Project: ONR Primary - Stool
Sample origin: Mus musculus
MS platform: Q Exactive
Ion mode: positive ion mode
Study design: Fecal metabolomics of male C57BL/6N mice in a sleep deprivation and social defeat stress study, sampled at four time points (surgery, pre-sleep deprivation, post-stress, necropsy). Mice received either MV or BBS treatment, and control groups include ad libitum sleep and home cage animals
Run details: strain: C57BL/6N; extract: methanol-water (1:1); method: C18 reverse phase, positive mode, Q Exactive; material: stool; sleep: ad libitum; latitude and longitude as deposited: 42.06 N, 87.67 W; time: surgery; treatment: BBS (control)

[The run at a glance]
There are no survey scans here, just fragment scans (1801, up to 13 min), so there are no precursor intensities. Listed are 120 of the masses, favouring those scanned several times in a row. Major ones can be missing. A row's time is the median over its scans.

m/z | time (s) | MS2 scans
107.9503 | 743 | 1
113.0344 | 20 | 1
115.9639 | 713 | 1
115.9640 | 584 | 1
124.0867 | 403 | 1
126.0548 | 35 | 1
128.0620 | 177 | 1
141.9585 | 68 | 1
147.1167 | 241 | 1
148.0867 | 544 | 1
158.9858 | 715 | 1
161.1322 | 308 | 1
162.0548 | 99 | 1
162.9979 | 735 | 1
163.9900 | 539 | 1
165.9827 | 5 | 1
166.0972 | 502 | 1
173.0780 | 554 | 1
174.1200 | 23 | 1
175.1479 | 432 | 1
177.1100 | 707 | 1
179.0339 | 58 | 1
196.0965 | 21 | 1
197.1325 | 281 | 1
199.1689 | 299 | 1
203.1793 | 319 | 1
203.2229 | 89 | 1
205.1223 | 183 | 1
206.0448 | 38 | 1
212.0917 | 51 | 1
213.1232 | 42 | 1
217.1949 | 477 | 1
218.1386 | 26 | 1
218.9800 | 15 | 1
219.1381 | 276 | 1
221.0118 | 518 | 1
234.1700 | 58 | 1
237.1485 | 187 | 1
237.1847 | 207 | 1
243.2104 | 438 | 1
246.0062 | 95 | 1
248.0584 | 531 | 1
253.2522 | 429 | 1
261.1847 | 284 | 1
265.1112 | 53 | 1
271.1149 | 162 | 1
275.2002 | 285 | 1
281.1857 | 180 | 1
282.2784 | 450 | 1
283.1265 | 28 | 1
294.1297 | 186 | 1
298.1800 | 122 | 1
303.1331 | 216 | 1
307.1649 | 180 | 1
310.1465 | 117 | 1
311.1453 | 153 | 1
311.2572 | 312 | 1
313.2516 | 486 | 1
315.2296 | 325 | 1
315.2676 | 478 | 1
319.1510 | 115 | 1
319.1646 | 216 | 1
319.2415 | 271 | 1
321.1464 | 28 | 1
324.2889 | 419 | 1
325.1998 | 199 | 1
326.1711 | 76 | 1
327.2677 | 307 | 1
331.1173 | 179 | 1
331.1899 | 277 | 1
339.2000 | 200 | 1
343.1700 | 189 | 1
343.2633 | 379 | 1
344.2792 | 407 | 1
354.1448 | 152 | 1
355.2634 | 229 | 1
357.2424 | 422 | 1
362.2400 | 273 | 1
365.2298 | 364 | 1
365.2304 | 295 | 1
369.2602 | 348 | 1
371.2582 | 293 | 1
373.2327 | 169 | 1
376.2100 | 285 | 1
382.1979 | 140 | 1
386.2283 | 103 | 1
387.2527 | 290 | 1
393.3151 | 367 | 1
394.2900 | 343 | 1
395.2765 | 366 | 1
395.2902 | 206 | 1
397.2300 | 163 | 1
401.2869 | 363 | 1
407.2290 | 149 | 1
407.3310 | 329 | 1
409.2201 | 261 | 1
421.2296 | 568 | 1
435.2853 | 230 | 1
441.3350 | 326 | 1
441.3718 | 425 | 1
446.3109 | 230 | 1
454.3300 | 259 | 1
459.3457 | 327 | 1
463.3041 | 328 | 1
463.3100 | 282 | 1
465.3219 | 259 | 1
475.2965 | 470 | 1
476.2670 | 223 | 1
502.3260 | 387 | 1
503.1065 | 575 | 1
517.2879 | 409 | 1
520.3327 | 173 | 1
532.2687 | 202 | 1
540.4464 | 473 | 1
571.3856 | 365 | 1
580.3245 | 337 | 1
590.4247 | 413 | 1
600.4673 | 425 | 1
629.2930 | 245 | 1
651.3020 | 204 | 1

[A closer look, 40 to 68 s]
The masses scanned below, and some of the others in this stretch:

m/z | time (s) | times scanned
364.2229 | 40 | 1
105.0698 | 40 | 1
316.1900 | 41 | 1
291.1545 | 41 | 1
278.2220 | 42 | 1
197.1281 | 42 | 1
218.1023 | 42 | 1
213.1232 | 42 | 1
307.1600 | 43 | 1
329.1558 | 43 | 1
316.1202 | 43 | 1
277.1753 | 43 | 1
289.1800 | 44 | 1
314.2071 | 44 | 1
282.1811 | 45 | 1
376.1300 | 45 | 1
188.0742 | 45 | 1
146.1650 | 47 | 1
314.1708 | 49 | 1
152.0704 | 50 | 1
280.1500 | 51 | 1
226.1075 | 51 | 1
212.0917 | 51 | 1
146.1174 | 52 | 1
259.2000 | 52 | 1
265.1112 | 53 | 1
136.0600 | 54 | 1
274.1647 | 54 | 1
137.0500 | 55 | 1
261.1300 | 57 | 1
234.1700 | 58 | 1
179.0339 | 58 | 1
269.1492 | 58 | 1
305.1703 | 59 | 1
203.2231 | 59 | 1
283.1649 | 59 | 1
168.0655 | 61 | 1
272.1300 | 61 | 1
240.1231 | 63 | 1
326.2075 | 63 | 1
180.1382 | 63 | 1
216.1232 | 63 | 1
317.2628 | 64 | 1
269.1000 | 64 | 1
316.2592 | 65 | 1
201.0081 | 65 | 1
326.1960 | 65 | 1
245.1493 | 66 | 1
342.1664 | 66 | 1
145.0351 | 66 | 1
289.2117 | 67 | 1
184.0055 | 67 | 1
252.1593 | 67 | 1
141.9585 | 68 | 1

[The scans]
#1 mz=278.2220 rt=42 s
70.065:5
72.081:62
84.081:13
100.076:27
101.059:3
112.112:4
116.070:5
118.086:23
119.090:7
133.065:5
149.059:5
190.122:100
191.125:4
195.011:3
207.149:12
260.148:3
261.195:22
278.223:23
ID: Ion C16H28N3O+, likely [M+H]+ of C16H27N3O; structure open. Estimated probability 0.89.
Assigned peaks: 70.065: C4H8N+; 72.081: C4H10N+; 84.081: C5H10N+; 100.076: C5H10NO+; 133.065: C9H9O+; 190.122: C12H16NO+; 207.149: C12H19N2O+; 261.195: C16H25N2O+; 278.223: C16H28N3O+ precursor
Ranked candidates for C16H27N3O [M+H]+: NCCCCNCCCNC(=O)CCc1ccccc1 (in silico): 0.14; CCc1ccc(C(=O)NCCCNCCCCN)cc1 (in silico): 0.05; NCCCNCCCCNC(=O)CCc1ccccc1 (in silico): 0.03; none of these: 0.78

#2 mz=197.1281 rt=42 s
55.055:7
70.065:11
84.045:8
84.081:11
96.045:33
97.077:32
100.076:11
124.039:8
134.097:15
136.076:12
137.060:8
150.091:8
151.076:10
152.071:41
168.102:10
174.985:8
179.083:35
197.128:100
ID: Tentatively Salsolinol, CC1NCCc2cc(O)c(O)cc21 (C10H13NO2, [M+NH4]+). Estimated probability 0.57.
Assigned peaks: 55.055: C4H7+; 70.065: C4H8N+; 84.045: C4H6NO+; 84.081: C5H10N+; 96.045: C5H6NO+; 97.077: C5H9N2+; 100.076: C5H10NO+; 124.039: C6H6NO2+; 134.097: C9H12N+; 136.076: C8H10NO+; 137.060: C8H9O2+; 150.091: C9H12NO+; 152.071: C8H10NO2+; 168.102: C9H14NO2+; 197.128: C10H17N2O2+ precursor
Ranked candidates for C10H13NO2 [M+NH4]+: Salsolinol, CC1NCCc2cc(O)c(O)cc21: 0.57; N-Methylnorsalsolinol, CN1CCc2cc(O)c(O)cc2C1: 0.09; none of these: 0.34

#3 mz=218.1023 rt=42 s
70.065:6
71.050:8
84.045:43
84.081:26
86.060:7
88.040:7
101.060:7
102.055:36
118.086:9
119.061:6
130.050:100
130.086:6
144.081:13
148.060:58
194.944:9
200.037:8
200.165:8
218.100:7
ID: Ion C9H16NO5+, likely [M+H]+ of C9H15NO5; structure open. Estimated probability 0.95. Class: Carboxylic acids and derivatives.
Assigned peaks: 70.065: C4H8N+; 71.050: C4H7O+; 84.045: C4H6NO+; 84.081: C5H10N+; 86.060: C4H8NO+; 88.040: C3H6NO2+; 101.060: C5H9O2+; 102.055: C4H8NO2+; 118.086: C5H12NO2+; 130.050: C5H8NO3+; 130.086: C6H12NO2+; 148.060: C5H10NO4+; 218.100: C9H16NO5+ precursor
Ranked candidates for C9H15NO5 [M+H]+: 2-(butanoylamino)pentanedioic acid, CCCC(=O)NC(CCC(=O)O)C(=O)O: 0.42; none of these: 0.58

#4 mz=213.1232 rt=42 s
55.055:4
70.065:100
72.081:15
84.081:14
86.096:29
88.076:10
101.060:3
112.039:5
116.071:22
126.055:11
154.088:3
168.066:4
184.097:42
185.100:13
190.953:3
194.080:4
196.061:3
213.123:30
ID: Tentatively Pro-Pro, O=C(O)C1CCCN1C(=O)C1CCCN1 or a related isomer (C10H16N2O3, [M+H]+). Estimated probability 0.53. Class: Carboxylic acids and derivatives.
Assigned peaks: 70.065: C4H8N+; 72.081: C4H10N+; 84.081: C5H10N+; 86.096: C5H12N+; 88.076: C4H10NO+; 112.039: C5H6NO2+; 116.071: C5H10NO2+; 126.055: C6H8NO2+; 168.066: C8H10NO3+; 184.097: C9H14NO3+; 213.123: C10H17N2O3+ precursor

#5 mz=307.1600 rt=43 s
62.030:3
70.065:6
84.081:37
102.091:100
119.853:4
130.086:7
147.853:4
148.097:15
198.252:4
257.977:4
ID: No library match. Formula candidates: C11H23N4O6+, score 0.68. If right, neutral C11H22N4O6, [M+H]+. Assuming C11H23N4O6+: fragment formulas: 148.097 C6H14NO3+, 130.086 C6H12NO2+, 102.091 C5H12NO+, 84.081 C5H10N+, 70.065 C4H8N+.

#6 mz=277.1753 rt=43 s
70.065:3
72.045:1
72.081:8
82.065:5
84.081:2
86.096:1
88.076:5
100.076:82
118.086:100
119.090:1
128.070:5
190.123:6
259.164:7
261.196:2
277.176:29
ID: Ion C12H25N2O5+, likely [M+H]+ of C12H24N2O5; structure open. Estimated probability 1.00. Class: Carboxylic acids and derivatives.
Assigned peaks: 72.081: C4H10N+; 82.065: C5H8N+; 88.076: C4H10NO+; 100.076: C5H10NO+; 118.086: C5H12NO2+; 128.070: C6H10NO2+; 259.164: C12H23N2O4+; 277.176: C12H25N2O5+ precursor

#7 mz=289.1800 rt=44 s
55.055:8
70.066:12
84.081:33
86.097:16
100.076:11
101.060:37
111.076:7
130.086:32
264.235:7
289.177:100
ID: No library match. Formula: undetermined. By mass alone: 101.060 C5H9O2+, 100.076 C5H10NO+, 86.097 C5H12N+, 84.081 C5H10N+, 70.066 C4H8N+, 55.055 C4H7+.

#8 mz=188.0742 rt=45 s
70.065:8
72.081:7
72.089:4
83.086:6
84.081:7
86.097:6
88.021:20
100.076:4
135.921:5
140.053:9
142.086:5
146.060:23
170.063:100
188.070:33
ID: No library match. Formula candidates: C8H14NO2S+, score 0.63. Assuming C8H14NO2S+: fragments: 170.063 C8H12NOS+, 142.086 C7H12NO2+, 140.053 C7H10NS+, 100.076 C5H10NO+, 88.021 C3H6NS+, 86.097 C5H12N+, 84.081 C5H10N+, 83.086 C6H11+, 72.081 C4H10N+, 70.065 C4H8N+. Neutral losses: H2O to 170.063.

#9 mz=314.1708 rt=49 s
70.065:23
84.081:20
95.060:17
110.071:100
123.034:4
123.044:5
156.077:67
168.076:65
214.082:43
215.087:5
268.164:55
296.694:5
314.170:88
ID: Ion C14H24N3O5+, likely [M+H]+ of C14H23N3O5; structure open. Estimated probability 0.83. Class: Carboxylic acids and derivatives.
Assigned peaks: 70.065: C4H8N+; 84.081: C5H10N+; 95.060: C5H7N2+; 110.071: C5H8N3+; 123.044: C7H7O2+; 156.077: C6H10N3O2+; 168.076: C7H10N3O2+; 214.082: C8H12N3O4+; 314.170: C14H24N3O5+ precursor

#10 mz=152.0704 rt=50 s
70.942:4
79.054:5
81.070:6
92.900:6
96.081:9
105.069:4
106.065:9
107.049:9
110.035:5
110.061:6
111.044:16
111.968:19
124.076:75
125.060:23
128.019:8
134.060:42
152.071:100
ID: Composition C8H10NO2+; not identified further. Estimated probability 1.00.
Assigned peaks: 79.054: C6H7+; 81.070: C6H9+; 96.081: C6H10N+; 106.065: C7H8N+; 107.049: C7H7O+; 110.061: C6H8NO+; 111.044: C6H7O2+; 124.076: C7H10NO+; 125.060: C7H9O2+; 134.060: C8H8NO+; 152.071: C8H10NO2+ precursor

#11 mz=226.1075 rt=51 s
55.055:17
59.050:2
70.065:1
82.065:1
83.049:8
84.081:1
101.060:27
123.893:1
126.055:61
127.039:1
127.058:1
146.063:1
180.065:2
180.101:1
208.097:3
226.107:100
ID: Ion C11H16NO4+, likely [M+H]+ of C11H15NO4; structure open. Estimated probability 0.95.
Assigned peaks: 55.055: C4H7+; 83.049: C5H7O+; 101.060: C5H9O2+; 126.055: C6H8NO2+; 208.097: C11H14NO3+; 226.107: C11H16NO4+ precursor
Ranked candidates for C11H15NO4 [M+H]+: 5-(3-hydroxy-2-methyl-4-oxo-1-pyridinyl)pentanoic acid, Cc1c(O)c(=O)ccn1CCCCC(=O)O: 0.17; Cc1cc(O)cc(=O)n1CCCCC(=O)O (in silico): 0.06; none of these: 0.77

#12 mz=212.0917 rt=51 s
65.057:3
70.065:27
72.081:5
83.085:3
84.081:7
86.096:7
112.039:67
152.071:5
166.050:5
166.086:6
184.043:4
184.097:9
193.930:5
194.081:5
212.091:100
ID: Composition C10H14NO4+; not identified further. Estimated probability 0.99.
Assigned peaks: 70.065: C4H8N+; 72.081: C4H10N+; 83.085: C6H11+; 84.081: C5H10N+; 112.039: C5H6NO2+; 152.071: C8H10NO2+; 166.050: C8H8NO3+; 166.086: C9H12NO2+; 184.097: C9H14NO3+; 194.081: C10H12NO3+; 212.091: C10H14NO4+ precursor

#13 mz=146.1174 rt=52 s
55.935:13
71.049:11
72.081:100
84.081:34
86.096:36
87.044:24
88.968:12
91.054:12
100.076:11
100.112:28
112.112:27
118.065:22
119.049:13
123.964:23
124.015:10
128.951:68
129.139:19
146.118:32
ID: Composition C7H16NO2+; not identified further. Estimated probability 1.00.
Assigned peaks: 71.049: C4H7O+; 72.081: C4H10N+; 84.081: C5H10N+; 86.096: C5H12N+; 87.044: C4H7O2+; 100.076: C5H10NO+; 100.112: C6H14N+; 146.118: C7H16NO2+ precursor

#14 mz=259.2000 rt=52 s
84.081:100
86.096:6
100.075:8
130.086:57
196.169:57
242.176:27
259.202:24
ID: Ion C13H27N2O3+, likely [M+H]+ of C13H26N2O3; structure open. Estimated probability 0.98. Class: Carboxylic acids and derivatives.
Assigned peaks: 84.081: C5H10N+; 86.096: C5H12N+; 100.075: C5H10NO+; 130.086: C6H12NO2+; 196.169: C12H22NO+; 242.176: C13H24NO3+; 259.202: C13H27N2O3+ precursor

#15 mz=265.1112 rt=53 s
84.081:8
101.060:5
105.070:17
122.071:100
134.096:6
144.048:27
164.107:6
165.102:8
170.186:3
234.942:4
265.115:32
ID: Best ion formula, uncertain: C12H17N4OS+. Estimated probability 0.80.
Assigned peaks: 84.081: C5H10N+; 105.070: C8H9+; 122.071: C6H8N3+; 134.096: C9H12N+; 144.048: C6H10NOS+; 164.107: C10H14NO+; 165.102: C9H13N2O+

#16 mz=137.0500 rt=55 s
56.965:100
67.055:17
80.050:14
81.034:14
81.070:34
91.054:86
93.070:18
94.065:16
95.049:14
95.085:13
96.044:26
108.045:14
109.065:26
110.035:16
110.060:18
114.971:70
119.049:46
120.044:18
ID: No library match. Formula: undetermined.

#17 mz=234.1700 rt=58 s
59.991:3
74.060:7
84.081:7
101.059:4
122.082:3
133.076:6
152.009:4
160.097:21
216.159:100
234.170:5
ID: Ion C11H24NO4+, likely [M+H]+ of C11H23NO4; structure open. Estimated probability 0.92.
Assigned peaks: 74.060: C3H8NO+; 84.081: C5H10N+; 160.097: C7H14NO3+; 216.159: C11H22NO3+; 234.170: C11H24NO4+ precursor
Ranked candidates for C11H23NO4 [M+H]+: 3,4,5-trihydroxy-2-(pentylamino)hexanal, CCCCCNC(C=O)C(O)C(O)C(C)O: 0.16; Sinbaglustat, CCCCCN1CC(O)C(O)C(O)C1CO: 0.10; none of these: 0.74

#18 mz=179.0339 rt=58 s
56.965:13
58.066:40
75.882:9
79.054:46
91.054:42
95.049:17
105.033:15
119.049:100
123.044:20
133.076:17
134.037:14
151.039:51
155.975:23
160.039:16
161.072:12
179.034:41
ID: Composition C9H7O4+; not identified further. Estimated probability 0.99.
Assigned peaks: 79.054: C6H7+; 91.054: C7H7+; 95.049: C6H7O+; 105.033: C7H5O+; 123.044: C7H7O2+; 134.037: C8H6O2+•; 151.039: C8H7O3+; 179.034: C9H7O4+ precursor

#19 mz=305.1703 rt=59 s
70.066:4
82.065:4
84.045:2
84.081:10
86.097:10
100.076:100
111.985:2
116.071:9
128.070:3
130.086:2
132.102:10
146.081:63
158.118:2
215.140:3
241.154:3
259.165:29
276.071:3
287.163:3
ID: Ion C13H25N2O6+, likely [M+H]+ of C13H24N2O6; structure open. Estimated probability 1.00. Class: Carboxylic acids and derivatives.
Assigned peaks: 84.081: C5H10N+; 86.097: C5H12N+; 100.076: C5H10NO+; 116.071: C5H10NO2+; 132.102: C6H14NO2+; 146.081: C6H12NO3+; 259.165: C12H23N2O4+
Ranked candidates for C13H24N2O6 [M+H]+: CCC(C)C(NC(=O)C(NC(C)C(=O)O)C(C)O)C(=O)O (in silico): 0.05; CCC(C)C(NC(=O)C(C)NC(C(=O)O)C(C)O)C(=O)O (in silico): 0.05; none of these: 0.90

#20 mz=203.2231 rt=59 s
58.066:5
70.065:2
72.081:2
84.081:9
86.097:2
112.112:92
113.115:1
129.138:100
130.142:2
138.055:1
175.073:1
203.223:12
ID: Neutral formula C10H26N4 ([M+H]+); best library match Spermine, SMILES NCCCNCCCCNCCCN. Class: Organic nitrogen compounds > Organonitrogen compounds.
Assigned peaks: 58.066: C3H8N+; 72.081: C4H10N+; 84.081: C5H10N+; 129.138: C7H17N2+ (piece *CCCCNCCCN); 203.223: C10H27N4+ precursor

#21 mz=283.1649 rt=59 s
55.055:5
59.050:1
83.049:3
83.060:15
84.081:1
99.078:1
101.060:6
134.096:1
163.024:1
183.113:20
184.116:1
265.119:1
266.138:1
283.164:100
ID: Best ion formula, uncertain: C14H23N2O4+. Estimated probability 0.62.
Assigned peaks: 55.055: C4H7+; 83.049: C5H7O+; 83.060: C4H7N2+; 84.081: C5H10N+; 101.060: C5H9O2+; 134.096: C9H12N+; 183.113: C9H15N2O2+; 266.138: C14H20NO4+; 283.164: C14H23N2O4+ precursor
Ranked candidates for C14H23N2O4 [M]+: Cc1n(CCCCC(=O)O)cc[n+]1CCCCC(=O)O (in silico): 0.16; none of these: 0.84

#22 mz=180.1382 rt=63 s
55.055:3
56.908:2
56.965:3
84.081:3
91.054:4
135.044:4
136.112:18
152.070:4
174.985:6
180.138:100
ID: Composition C11H18NO+; not identified further. Estimated probability 0.98.
Assigned peaks: 55.055: C4H7+; 84.081: C5H10N+; 91.054: C7H7+; 136.112: C9H14N+; 180.138: C11H18NO+ precursor

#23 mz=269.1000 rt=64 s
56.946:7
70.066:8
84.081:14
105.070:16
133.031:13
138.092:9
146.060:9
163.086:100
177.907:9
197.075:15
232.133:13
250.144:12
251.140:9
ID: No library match. Formula: undetermined. By mass alone: 138.092 C8H12NO+, 105.070 C8H9+, 84.081 C5H10N+.

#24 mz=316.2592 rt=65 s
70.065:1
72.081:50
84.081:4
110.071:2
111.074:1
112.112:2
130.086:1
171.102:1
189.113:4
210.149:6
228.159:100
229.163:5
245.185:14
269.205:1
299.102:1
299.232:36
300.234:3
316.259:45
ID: Ion C16H34N3O3+, likely [M+H]+ of C16H33N3O3; structure open. Estimated probability 0.95.
Assigned peaks: 72.081: C4H10N+; 228.159: C12H22NO3+; 245.185: C12H25N2O3+; 299.232: C16H31N2O3+; 316.259: C16H34N3O3+ precursor
Ranked candidates for C16H33N3O3 [M+H]+: NCCCCNCCCNC(=O)CCCCCCCC(=O)O (in silico): 0.14; NCCCNCCCCNC(=O)CCCCCCCC(=O)O (in silico): 0.06; none of these: 0.80

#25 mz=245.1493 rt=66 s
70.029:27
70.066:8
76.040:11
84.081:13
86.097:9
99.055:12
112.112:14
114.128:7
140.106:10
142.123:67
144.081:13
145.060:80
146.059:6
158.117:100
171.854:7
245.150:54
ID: Ion C11H21N2O4+, likely [M+H]+ of C11H20N2O4; structure open. Estimated probability 0.86. Class: Carboxylic acids and derivatives.
Assigned peaks: 70.029: C3H4NO+; 70.066: C4H8N+; 76.040: C2H6NO2+; 84.081: C5H10N+; 86.097: C5H12N+; 99.055: C4H7N2O+; 112.112: C7H14N+; 114.128: C7H16N+; 140.106: C8H14NO+; 142.123: C8H16NO+; 144.081: C10H10N+; 145.060: C5H9N2O3+; 158.117: C8H16NO2+; 245.150: C11H21N2O4+ precursor

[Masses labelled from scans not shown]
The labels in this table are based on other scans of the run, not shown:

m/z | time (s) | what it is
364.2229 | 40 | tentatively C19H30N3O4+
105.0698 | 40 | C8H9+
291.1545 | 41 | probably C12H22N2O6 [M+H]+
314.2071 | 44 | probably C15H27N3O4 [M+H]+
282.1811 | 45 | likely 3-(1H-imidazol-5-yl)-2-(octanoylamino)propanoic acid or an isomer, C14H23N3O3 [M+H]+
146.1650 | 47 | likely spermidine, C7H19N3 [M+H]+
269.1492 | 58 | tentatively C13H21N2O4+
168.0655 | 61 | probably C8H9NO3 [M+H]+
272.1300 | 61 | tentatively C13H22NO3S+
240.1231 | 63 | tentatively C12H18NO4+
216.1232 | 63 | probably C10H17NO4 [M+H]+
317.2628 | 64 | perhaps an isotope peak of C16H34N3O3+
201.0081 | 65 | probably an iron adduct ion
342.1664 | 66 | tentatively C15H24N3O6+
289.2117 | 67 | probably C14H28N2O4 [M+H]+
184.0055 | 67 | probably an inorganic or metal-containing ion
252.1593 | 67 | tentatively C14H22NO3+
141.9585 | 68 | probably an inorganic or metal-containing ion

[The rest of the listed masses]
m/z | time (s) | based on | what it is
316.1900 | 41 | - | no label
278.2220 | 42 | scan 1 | probably C16H27N3O [M+H]+
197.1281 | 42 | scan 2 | tentatively Salsolinol, C10H13NO2 [M+NH4]+
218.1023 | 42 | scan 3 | probably C9H15NO5 [M+H]+
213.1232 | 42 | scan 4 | tentatively Pro-Pro or an isomer, C10H16N2O3 [M+H]+
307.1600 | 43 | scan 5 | no label
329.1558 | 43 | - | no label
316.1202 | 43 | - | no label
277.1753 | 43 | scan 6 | probably C12H24N2O5 [M+H]+
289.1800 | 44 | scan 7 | no label
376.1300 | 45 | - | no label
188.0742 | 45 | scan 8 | no label
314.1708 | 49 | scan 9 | probably C14H23N3O5 [M+H]+
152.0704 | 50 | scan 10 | C8H10NO2+
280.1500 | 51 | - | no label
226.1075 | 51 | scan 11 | probably C11H15NO4 [M+H]+
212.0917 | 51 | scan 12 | C10H14NO4+
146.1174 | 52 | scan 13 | C7H16NO2+
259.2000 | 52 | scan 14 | probably C13H26N2O3 [M+H]+
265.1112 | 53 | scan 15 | tentatively C12H17N4OS+
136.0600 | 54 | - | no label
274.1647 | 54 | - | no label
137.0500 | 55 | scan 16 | no label
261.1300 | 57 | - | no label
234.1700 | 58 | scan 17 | probably C11H23NO4 [M+H]+
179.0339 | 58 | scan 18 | C9H7O4+
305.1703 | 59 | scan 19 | probably C13H24N2O6 [M+H]+
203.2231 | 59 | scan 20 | putatively Spermine, C10H26N4 [M+H]+
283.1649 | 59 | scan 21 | tentatively C14H23N2O4+
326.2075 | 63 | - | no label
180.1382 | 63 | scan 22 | C11H18NO+
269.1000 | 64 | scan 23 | no label
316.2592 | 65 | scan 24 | probably C16H33N3O3 [M+H]+
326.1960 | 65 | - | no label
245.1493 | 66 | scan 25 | probably C11H20N2O4 [M+H]+
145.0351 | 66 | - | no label